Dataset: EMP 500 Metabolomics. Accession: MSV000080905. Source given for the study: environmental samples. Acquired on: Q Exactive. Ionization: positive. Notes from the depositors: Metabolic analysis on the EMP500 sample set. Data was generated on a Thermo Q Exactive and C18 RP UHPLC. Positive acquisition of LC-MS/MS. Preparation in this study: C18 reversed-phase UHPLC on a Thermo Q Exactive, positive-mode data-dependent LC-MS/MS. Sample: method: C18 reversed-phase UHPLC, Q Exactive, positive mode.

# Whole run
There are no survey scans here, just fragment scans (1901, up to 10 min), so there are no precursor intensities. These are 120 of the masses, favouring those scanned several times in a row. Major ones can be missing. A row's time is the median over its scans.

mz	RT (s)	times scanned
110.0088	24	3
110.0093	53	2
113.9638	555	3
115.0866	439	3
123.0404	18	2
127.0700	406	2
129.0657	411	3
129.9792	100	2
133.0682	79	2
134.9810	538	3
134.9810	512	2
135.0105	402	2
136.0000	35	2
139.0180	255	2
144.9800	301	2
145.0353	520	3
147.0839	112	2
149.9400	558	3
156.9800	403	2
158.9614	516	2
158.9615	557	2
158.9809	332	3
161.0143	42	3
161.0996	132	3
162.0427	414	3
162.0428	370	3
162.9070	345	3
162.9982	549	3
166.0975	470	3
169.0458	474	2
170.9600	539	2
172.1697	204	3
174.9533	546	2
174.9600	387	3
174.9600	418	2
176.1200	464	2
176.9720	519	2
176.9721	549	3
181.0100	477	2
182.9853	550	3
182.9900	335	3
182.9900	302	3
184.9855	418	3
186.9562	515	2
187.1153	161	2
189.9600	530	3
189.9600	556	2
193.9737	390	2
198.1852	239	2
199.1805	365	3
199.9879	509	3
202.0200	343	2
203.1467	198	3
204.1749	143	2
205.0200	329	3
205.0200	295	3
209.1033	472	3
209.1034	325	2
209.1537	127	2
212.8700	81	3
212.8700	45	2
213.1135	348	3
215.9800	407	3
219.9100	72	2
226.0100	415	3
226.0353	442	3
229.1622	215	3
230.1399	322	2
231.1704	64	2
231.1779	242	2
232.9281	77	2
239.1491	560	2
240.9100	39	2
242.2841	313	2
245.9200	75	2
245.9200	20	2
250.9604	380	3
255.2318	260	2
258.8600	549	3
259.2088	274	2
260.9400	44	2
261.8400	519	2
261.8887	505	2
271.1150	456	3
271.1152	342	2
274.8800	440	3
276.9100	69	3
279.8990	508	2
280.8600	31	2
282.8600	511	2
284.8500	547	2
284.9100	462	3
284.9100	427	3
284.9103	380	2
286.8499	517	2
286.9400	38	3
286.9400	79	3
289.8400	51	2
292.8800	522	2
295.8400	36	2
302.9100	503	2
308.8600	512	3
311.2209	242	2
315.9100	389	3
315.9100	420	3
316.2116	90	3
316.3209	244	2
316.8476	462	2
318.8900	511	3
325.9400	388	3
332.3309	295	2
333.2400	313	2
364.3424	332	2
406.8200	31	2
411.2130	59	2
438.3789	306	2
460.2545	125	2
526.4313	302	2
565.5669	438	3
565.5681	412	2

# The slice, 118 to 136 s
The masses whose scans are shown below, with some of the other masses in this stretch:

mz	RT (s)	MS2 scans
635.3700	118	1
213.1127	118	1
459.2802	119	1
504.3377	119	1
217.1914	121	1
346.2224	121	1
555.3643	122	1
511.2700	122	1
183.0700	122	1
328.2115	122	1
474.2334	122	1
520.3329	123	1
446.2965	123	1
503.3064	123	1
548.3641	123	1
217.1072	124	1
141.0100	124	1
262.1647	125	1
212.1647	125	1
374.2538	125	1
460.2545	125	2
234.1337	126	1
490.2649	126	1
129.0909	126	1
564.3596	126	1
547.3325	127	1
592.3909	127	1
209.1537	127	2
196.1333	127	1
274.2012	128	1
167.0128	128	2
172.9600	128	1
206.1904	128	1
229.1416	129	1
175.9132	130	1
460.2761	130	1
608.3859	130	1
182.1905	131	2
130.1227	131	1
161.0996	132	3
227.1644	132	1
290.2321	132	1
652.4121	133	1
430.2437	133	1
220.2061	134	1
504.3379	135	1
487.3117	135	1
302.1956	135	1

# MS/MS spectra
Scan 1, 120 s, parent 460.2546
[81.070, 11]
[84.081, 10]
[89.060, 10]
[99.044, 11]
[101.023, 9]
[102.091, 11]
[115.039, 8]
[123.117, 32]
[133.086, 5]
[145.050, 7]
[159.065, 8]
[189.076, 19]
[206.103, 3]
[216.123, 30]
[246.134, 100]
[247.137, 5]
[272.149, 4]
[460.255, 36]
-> Likely formula C22H37NO9 ([M+H]+, ion C22H38NO9+).
Peak formulas, by exact mass:
81.070 C6H9+
84.081 C5H10N+
89.060 C4H9O2+
99.044 C5H7O2+
101.023 C4H5O3+
102.091 C5H12NO+
115.039 C5H7O3+
123.117 C9H15+
133.086 C6H13O3+
145.050 C6H9O4+
159.065 C7H11O4+
189.076 C8H13O5+
216.123 C10H18NO4+
246.134 C11H20NO5+
460.255 C22H38NO9+ precursor
Candidates for C22H37NO9 [M+H]+, with the chance of each:
COC(=O)CCC(=O)OC1CC(C)(C)N(CCOC(=O)CCC(=O)OCCO)C(C)(C)C1 (in silico) (20%)
other (80%)

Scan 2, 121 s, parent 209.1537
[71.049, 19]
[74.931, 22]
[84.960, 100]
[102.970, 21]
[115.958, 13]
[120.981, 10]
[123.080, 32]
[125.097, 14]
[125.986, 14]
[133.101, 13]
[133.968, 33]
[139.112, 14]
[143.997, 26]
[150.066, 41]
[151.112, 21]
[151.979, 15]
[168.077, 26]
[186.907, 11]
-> Likely formula C13H20O2 ([M+H]+, ion C13H21O2+).

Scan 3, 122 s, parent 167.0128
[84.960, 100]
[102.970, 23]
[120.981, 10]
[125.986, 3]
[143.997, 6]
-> Likely calcium adduct ion: CaC5H7N2O2+.

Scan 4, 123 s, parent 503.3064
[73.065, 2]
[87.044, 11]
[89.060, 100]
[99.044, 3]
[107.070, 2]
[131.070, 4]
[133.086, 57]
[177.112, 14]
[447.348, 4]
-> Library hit: undecaethylene glycol; C22H46O12; [M+H]+; C(COCCOCCO)OCCOCCOCCOCCOCCOCCOCCOCCO.
Peak formulas, by exact mass:
87.044 C4H7O2+
89.060 C4H9O2+
107.070 C4H11O3+
131.070 C6H11O3+
133.086 C6H13O3+
177.112 C8H17O4+

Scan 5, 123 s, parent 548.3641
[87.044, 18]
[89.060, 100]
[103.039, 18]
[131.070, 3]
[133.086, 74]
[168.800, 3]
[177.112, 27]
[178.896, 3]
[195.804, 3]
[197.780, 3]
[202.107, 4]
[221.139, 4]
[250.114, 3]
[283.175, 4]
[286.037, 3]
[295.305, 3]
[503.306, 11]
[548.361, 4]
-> Likely formula C24H50O12 ([M+NH4]+, ion C24H54NO12+).
Peak formulas, by exact mass:
87.044 C4H7O2+
89.060 C4H9O2+
103.039 C4H7O3+
133.086 C6H13O3+
177.112 C8H17O4+
202.107 C9H16NO4+
503.306 C22H47O12+ (C2H7N lost)
548.361 C24H54NO12+ precursor
Candidates for C24H50O12 [M+NH4]+, with the chance of each:
CCOCCOCCOCCOCCOCCOCCOCCOCCOCCOCCOCCO (in silico) (13%)
other (87%)

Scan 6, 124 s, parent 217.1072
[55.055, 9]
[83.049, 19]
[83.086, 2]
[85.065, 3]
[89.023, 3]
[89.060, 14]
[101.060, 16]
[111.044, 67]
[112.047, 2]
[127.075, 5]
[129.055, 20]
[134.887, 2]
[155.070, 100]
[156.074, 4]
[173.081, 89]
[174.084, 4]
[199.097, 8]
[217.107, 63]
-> The ion is C10H17O5+.
Peak formulas, by exact mass:
55.055 C4H7+ (C6H10O5 lost)
83.049 C5H7O+ (C5H10O4 lost)
89.060 C4H9O2+ (C6H8O3 lost)
101.060 C5H9O2+ (C5H8O3 lost)
111.044 C6H7O2+ (C4H10O3 lost)
127.075 C7H11O2+ (C3H6O3 lost)
129.055 C6H9O3+ (C4H8O2 lost)
155.070 C8H11O3+ (C2H6O2 lost)
173.081 C8H13O4+ (C2H4O lost)
199.097 C10H15O4+ (H2O lost)
217.107 C10H17O5+ precursor

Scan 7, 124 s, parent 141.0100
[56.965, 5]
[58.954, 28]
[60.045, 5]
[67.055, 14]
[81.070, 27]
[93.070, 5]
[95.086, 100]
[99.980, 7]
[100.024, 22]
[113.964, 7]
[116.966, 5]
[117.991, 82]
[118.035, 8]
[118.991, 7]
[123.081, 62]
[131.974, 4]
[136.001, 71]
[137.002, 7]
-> Unassigned.

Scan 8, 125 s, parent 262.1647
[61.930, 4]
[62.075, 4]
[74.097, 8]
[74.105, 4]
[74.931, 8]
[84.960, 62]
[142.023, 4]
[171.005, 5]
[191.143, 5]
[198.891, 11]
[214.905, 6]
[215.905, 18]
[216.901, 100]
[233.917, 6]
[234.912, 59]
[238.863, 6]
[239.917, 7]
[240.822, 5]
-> The ion is C12H24NO5+. A better scan would help confirm this.

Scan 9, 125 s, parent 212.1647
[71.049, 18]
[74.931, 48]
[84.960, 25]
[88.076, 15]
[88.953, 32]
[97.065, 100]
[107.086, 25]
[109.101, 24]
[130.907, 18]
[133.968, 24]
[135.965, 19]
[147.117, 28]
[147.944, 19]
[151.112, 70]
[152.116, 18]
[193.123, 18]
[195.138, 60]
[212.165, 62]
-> Likely formula C12H18O2 ([M+NH4]+, ion C12H22NO2+).
Peak formulas, by exact mass:
71.049 C4H7O+ (C8H15NO lost)
97.065 C6H9O+ (C6H13NO lost)
107.086 C8H11+ (C4H11NO2 lost)
109.101 C8H13+ (C4H9NO2 lost)
147.117 C11H15+
151.112 C10H15O+ (C2H7NO lost)
195.138 C12H19O2+ (NH3 lost)
212.165 C12H22NO2+ precursor

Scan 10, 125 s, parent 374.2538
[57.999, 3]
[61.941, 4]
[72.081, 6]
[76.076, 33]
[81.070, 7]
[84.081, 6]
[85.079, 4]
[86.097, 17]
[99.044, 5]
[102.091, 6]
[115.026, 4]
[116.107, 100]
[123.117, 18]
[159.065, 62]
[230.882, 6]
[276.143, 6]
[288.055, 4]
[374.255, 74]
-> Tentative composition C19H36NO6+.
Peak formulas, by exact mass:
72.081 C4H10N+
76.076 C3H10NO+
81.070 C6H9+
84.081 C5H10N+
86.097 C5H12N+
99.044 C5H7O2+
102.091 C5H12NO+
116.107 C6H14NO+
123.117 C9H15+
159.065 C7H11O4+
276.143 C12H22NO6+ (C7H14 lost)
374.255 C19H36NO6+ precursor

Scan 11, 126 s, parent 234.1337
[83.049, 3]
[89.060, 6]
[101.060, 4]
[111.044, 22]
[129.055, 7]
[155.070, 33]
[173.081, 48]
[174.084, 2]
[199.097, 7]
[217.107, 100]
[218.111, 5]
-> The ion is C10H20NO5+.
Peak formulas, by exact mass:
89.060 C4H9O2+ (C6H11NO3 lost)
111.044 C6H7O2+
129.055 C6H9O3+ (C4H11NO2 lost)
155.070 C8H11O3+
173.081 C8H13O4+ (C2H7NO lost)
199.097 C10H15O4+ (H2O + NH3 lost)
217.107 C10H17O5+ (NH3 lost)

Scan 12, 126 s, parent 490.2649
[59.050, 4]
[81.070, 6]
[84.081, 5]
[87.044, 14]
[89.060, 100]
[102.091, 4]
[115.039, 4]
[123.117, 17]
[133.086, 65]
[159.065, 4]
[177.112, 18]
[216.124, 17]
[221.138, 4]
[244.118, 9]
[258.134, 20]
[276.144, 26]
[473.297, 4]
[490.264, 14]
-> Tentative composition C23H40NO10+.
Peak formulas, by exact mass:
81.070 C6H9+
84.081 C5H10N+
87.044 C4H7O2+
89.060 C4H9O2+
123.117 C9H15+
133.086 C6H13O3+
177.112 C8H17O4+
216.124 C10H18NO4+
244.118 C11H18NO5+
258.134 C12H20NO5+
276.144 C12H22NO6+
490.264 C23H40NO10+ precursor

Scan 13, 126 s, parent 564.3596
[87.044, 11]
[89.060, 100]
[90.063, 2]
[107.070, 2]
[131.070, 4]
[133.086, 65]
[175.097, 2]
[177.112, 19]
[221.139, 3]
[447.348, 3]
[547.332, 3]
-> [M+NH4]+, C24H50O13, OCCOCCOCCOCCOCCOCCOCCOCCOCCOCCOCCOCCO, dodecaethylene glycol [level 2].
Peak formulas, by exact mass:
87.044 C4H7O2+
89.060 C4H9O2+
131.070 C6H11O3+
133.086 C6H13O3+
175.097 C8H15O4+
177.112 C8H17O4+
221.139 C10H21O5+
547.332 C24H51O13+ (NH3 lost)

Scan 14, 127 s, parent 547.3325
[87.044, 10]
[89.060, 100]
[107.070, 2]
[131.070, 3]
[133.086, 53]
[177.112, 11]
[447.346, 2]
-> Elutes with scan 13, and the two masses fit one molecule, C24H50O13, as [M+NH4]+ there and [M+H]+ here. [M+H]+ of C24H50O13, probably dodecaethylene glycol, OCCOCCOCCOCCOCCOCCOCCOCCOCCOCCOCCOCCO.
Peak formulas, by exact mass:
87.044 C4H7O2+
89.060 C4H9O2+
133.086 C6H13O3+
177.112 C8H17O4+
Candidates for C24H50O13 [M+H]+, with the chance of each:
dodecaethylene glycol, OCCOCCOCCOCCOCCOCCOCCOCCOCCOCCOCCOCCO (84%)
other (16%)

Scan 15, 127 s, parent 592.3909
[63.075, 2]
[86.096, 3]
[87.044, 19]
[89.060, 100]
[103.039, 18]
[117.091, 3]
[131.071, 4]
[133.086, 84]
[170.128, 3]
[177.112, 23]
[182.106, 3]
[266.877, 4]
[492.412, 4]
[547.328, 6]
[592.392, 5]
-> Likely formula C26H54O13 ([M+NH4]+, ion C26H58NO13+).
Peak formulas, by exact mass:
87.044 C4H7O2+
89.060 C4H9O2+
103.039 C4H7O3+
133.086 C6H13O3+
177.112 C8H17O4+
592.392 C26H58NO13+ precursor
Candidates for C26H54O13 [M+NH4]+, with the chance of each:
CCOCCOCCOCCOCCOCCOCCOCCOCCOCCOCCOCCOCCO (43%)
OCCOCCOCCOCCOCCOCCCCOCCOCCOCCOCCOCCOCCO (5%)
other (52%)

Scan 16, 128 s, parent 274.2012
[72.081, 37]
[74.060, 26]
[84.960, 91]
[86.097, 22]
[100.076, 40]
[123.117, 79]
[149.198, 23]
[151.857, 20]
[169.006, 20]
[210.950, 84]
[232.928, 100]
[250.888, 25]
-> Tentative composition C14H28NO4+. A better scan would help confirm this.

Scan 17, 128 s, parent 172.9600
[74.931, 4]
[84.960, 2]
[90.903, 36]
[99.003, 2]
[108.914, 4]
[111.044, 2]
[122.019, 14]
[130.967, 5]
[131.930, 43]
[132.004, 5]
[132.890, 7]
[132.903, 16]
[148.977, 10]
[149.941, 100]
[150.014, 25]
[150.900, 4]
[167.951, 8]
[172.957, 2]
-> Reads as inorganic or metal-containing ion.

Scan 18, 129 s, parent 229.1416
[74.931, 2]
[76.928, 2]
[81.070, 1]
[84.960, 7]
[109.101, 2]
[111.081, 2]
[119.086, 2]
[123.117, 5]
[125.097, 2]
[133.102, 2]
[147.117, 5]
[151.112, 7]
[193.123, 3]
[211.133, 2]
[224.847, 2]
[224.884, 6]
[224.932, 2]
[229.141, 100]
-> Unknown.

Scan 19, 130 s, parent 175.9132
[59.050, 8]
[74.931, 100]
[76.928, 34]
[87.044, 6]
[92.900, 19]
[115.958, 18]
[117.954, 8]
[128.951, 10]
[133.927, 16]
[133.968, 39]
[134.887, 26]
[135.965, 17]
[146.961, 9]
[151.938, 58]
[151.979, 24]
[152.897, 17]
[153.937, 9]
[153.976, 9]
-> Reads as inorganic or metal-containing ion.

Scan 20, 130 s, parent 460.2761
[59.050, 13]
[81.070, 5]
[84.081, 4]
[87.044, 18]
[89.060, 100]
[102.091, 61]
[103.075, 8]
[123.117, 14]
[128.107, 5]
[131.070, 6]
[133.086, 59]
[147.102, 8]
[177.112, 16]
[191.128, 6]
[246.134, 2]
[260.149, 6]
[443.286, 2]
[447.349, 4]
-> Tentative composition C19H42NO11+.
Peak formulas, by exact mass:
59.050 C3H7O+
81.070 C6H9+
87.044 C4H7O2+
89.060 C4H9O2+
103.075 C5H11O2+
123.117 C9H15+
131.070 C6H11O3+
133.086 C6H13O3+
147.102 C7H15O3+
177.112 C8H17O4+
191.128 C9H19O4+

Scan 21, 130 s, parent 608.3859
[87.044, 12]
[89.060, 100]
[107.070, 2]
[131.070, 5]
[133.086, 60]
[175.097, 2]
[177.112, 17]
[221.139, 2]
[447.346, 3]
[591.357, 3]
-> Tentative: HO-PEG13-OH (C26H54O14, [M+NH4]+), OCCOCCOCCOCCOCCOCCOCCOCCOCCOCCOCCOCCOCCO, or a close isomer.
Peak formulas, by exact mass:
87.044 C4H7O2+
89.060 C4H9O2+
133.086 C6H13O3+
177.112 C8H17O4+
221.139 C10H21O5+

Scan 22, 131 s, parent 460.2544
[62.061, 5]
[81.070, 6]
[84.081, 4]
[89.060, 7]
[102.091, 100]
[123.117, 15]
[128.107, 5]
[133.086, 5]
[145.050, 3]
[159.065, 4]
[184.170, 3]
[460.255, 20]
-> Tentative composition C22H38NO9+. A better scan would help confirm this.
Peak formulas, by exact mass:
62.061 C2H8NO+
81.070 C6H9+
89.060 C4H9O2+
102.091 C5H12NO+
123.117 C9H15+
128.107 C7H14NO+
133.086 C6H13O3+
159.065 C7H11O4+
460.255 C22H38NO9+ precursor
Candidates for C22H37NO9 [M+H]+, with the chance of each:
COC(=O)CCC(=O)OC1CC(C)(C)N(CCOC(=O)CCC(=O)OCCO)C(C)(C)C1 (in silico) (13%)
other (87%)

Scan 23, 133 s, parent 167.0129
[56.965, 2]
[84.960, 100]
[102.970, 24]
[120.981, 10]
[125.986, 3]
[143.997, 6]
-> Reads as inorganic or metal-containing ion.

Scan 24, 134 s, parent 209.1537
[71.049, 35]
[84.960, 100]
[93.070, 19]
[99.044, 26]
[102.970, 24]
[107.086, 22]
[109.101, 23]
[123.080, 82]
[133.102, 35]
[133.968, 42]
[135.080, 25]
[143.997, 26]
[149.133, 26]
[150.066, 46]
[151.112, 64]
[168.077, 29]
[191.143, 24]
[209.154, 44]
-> Likely formula C13H20O2 ([M+H]+, ion C13H21O2+).
Peak formulas, by exact mass:
71.049 C4H7O+ (C9H14O lost)
93.070 C7H9+ (C6H12O2 lost)
99.044 C5H7O2+ (C8H14 lost)
107.086 C8H11+ (C5H10O2 lost)
109.101 C8H13+ (C5H8O2 lost)
123.080 C8H11O+ (C5H10O lost)
133.102 C10H13+ (C3H8O2 lost)
135.080 C9H11O+ (C4H10O lost)
149.133 C11H17+ (C2H4O2 lost)
151.112 C10H15O+ (C3H6O lost)
191.143 C13H19O+ (H2O lost)
209.154 C13H21O2+ precursor
Candidates for C13H20O2 [M+H]+, with the chance of each:
CC(=O)C=CC12OC1(C)CCCC2(C)C (12%)
hydroxy-beta-ionone, CC(=O)C=CC1=C(C)CC(O)CC1(C)C (9%)
other (79%)

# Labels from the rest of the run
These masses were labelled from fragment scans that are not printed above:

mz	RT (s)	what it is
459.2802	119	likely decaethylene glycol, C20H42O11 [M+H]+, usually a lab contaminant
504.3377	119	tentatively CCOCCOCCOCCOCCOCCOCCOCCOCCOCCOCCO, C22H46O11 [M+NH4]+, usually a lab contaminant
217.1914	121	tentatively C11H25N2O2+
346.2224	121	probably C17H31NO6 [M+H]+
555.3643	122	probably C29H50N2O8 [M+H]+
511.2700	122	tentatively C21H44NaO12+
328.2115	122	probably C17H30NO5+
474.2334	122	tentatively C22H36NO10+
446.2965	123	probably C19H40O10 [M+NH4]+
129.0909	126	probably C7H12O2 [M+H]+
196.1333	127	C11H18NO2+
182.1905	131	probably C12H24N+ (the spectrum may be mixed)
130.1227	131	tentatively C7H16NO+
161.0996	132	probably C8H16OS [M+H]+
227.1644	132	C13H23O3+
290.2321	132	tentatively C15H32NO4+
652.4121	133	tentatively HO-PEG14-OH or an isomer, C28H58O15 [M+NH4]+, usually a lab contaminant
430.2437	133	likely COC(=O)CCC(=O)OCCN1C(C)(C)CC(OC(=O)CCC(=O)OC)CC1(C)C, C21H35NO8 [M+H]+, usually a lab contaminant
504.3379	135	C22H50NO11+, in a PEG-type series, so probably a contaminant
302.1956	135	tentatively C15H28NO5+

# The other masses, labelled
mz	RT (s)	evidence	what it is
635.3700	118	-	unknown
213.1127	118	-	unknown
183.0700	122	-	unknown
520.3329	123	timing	probably [M+NH4]+ of the molecule that gives 503.3064 (putatively undecaethylene glycol), usually a lab contaminant
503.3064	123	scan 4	putatively undecaethylene glycol, C22H46O12 [M+H]+, usually a lab contaminant
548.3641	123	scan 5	probably C24H50O12 [M+NH4]+, in a PEG-type series, so probably a contaminant
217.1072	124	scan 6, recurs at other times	C10H17O5+ (perhaps background, or a peak's tail)
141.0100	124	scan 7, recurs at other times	unknown (perhaps background, or a peak's tail)
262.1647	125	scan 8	probably C12H24NO5+
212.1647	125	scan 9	probably C12H18O2 [M+NH4]+
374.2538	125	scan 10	tentatively C19H36NO6+
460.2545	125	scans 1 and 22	probably C22H37NO9 [M+H]+
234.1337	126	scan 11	C10H20NO5+
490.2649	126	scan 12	tentatively C23H40NO10+
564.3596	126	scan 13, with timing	probably [M+NH4]+ of the molecule that gives 547.3325 (likely dodecaethylene glycol), usually a lab contaminant
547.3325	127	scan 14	likely dodecaethylene glycol, C24H50O13 [M+H]+, usually a lab contaminant
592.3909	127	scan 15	probably C26H54O13 [M+NH4]+, in a PEG-type series, so probably a contaminant
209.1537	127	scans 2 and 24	probably C13H20O2 [M+H]+
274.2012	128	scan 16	tentatively C14H28NO4+
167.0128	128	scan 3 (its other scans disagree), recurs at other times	probably a calcium adduct ion (perhaps background, or a peak's tail)
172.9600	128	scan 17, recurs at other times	probably an inorganic or metal-containing ion (perhaps background, or a peak's tail)
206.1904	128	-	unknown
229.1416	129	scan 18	unknown
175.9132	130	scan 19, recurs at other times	probably an inorganic or metal-containing ion (perhaps background, or a peak's tail)
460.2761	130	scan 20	tentatively C19H42NO11+
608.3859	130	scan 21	tentatively HO-PEG13-OH or an isomer, C26H54O14 [M+NH4]+, usually a lab contaminant
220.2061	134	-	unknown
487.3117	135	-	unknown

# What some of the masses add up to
- At 123 s, 2 masses probably come from one molecule, putatively undecaethylene glycol (C22H46O12), usually a lab contaminant: 503.3064 [M+H]+ and 520.3329 [M+NH4]+.
- At 127 s, 2 masses probably come from one molecule, likely dodecaethylene glycol (C24H50O13), usually a lab contaminant: 547.3325 [M+H]+ and 564.3596 [M+NH4]+.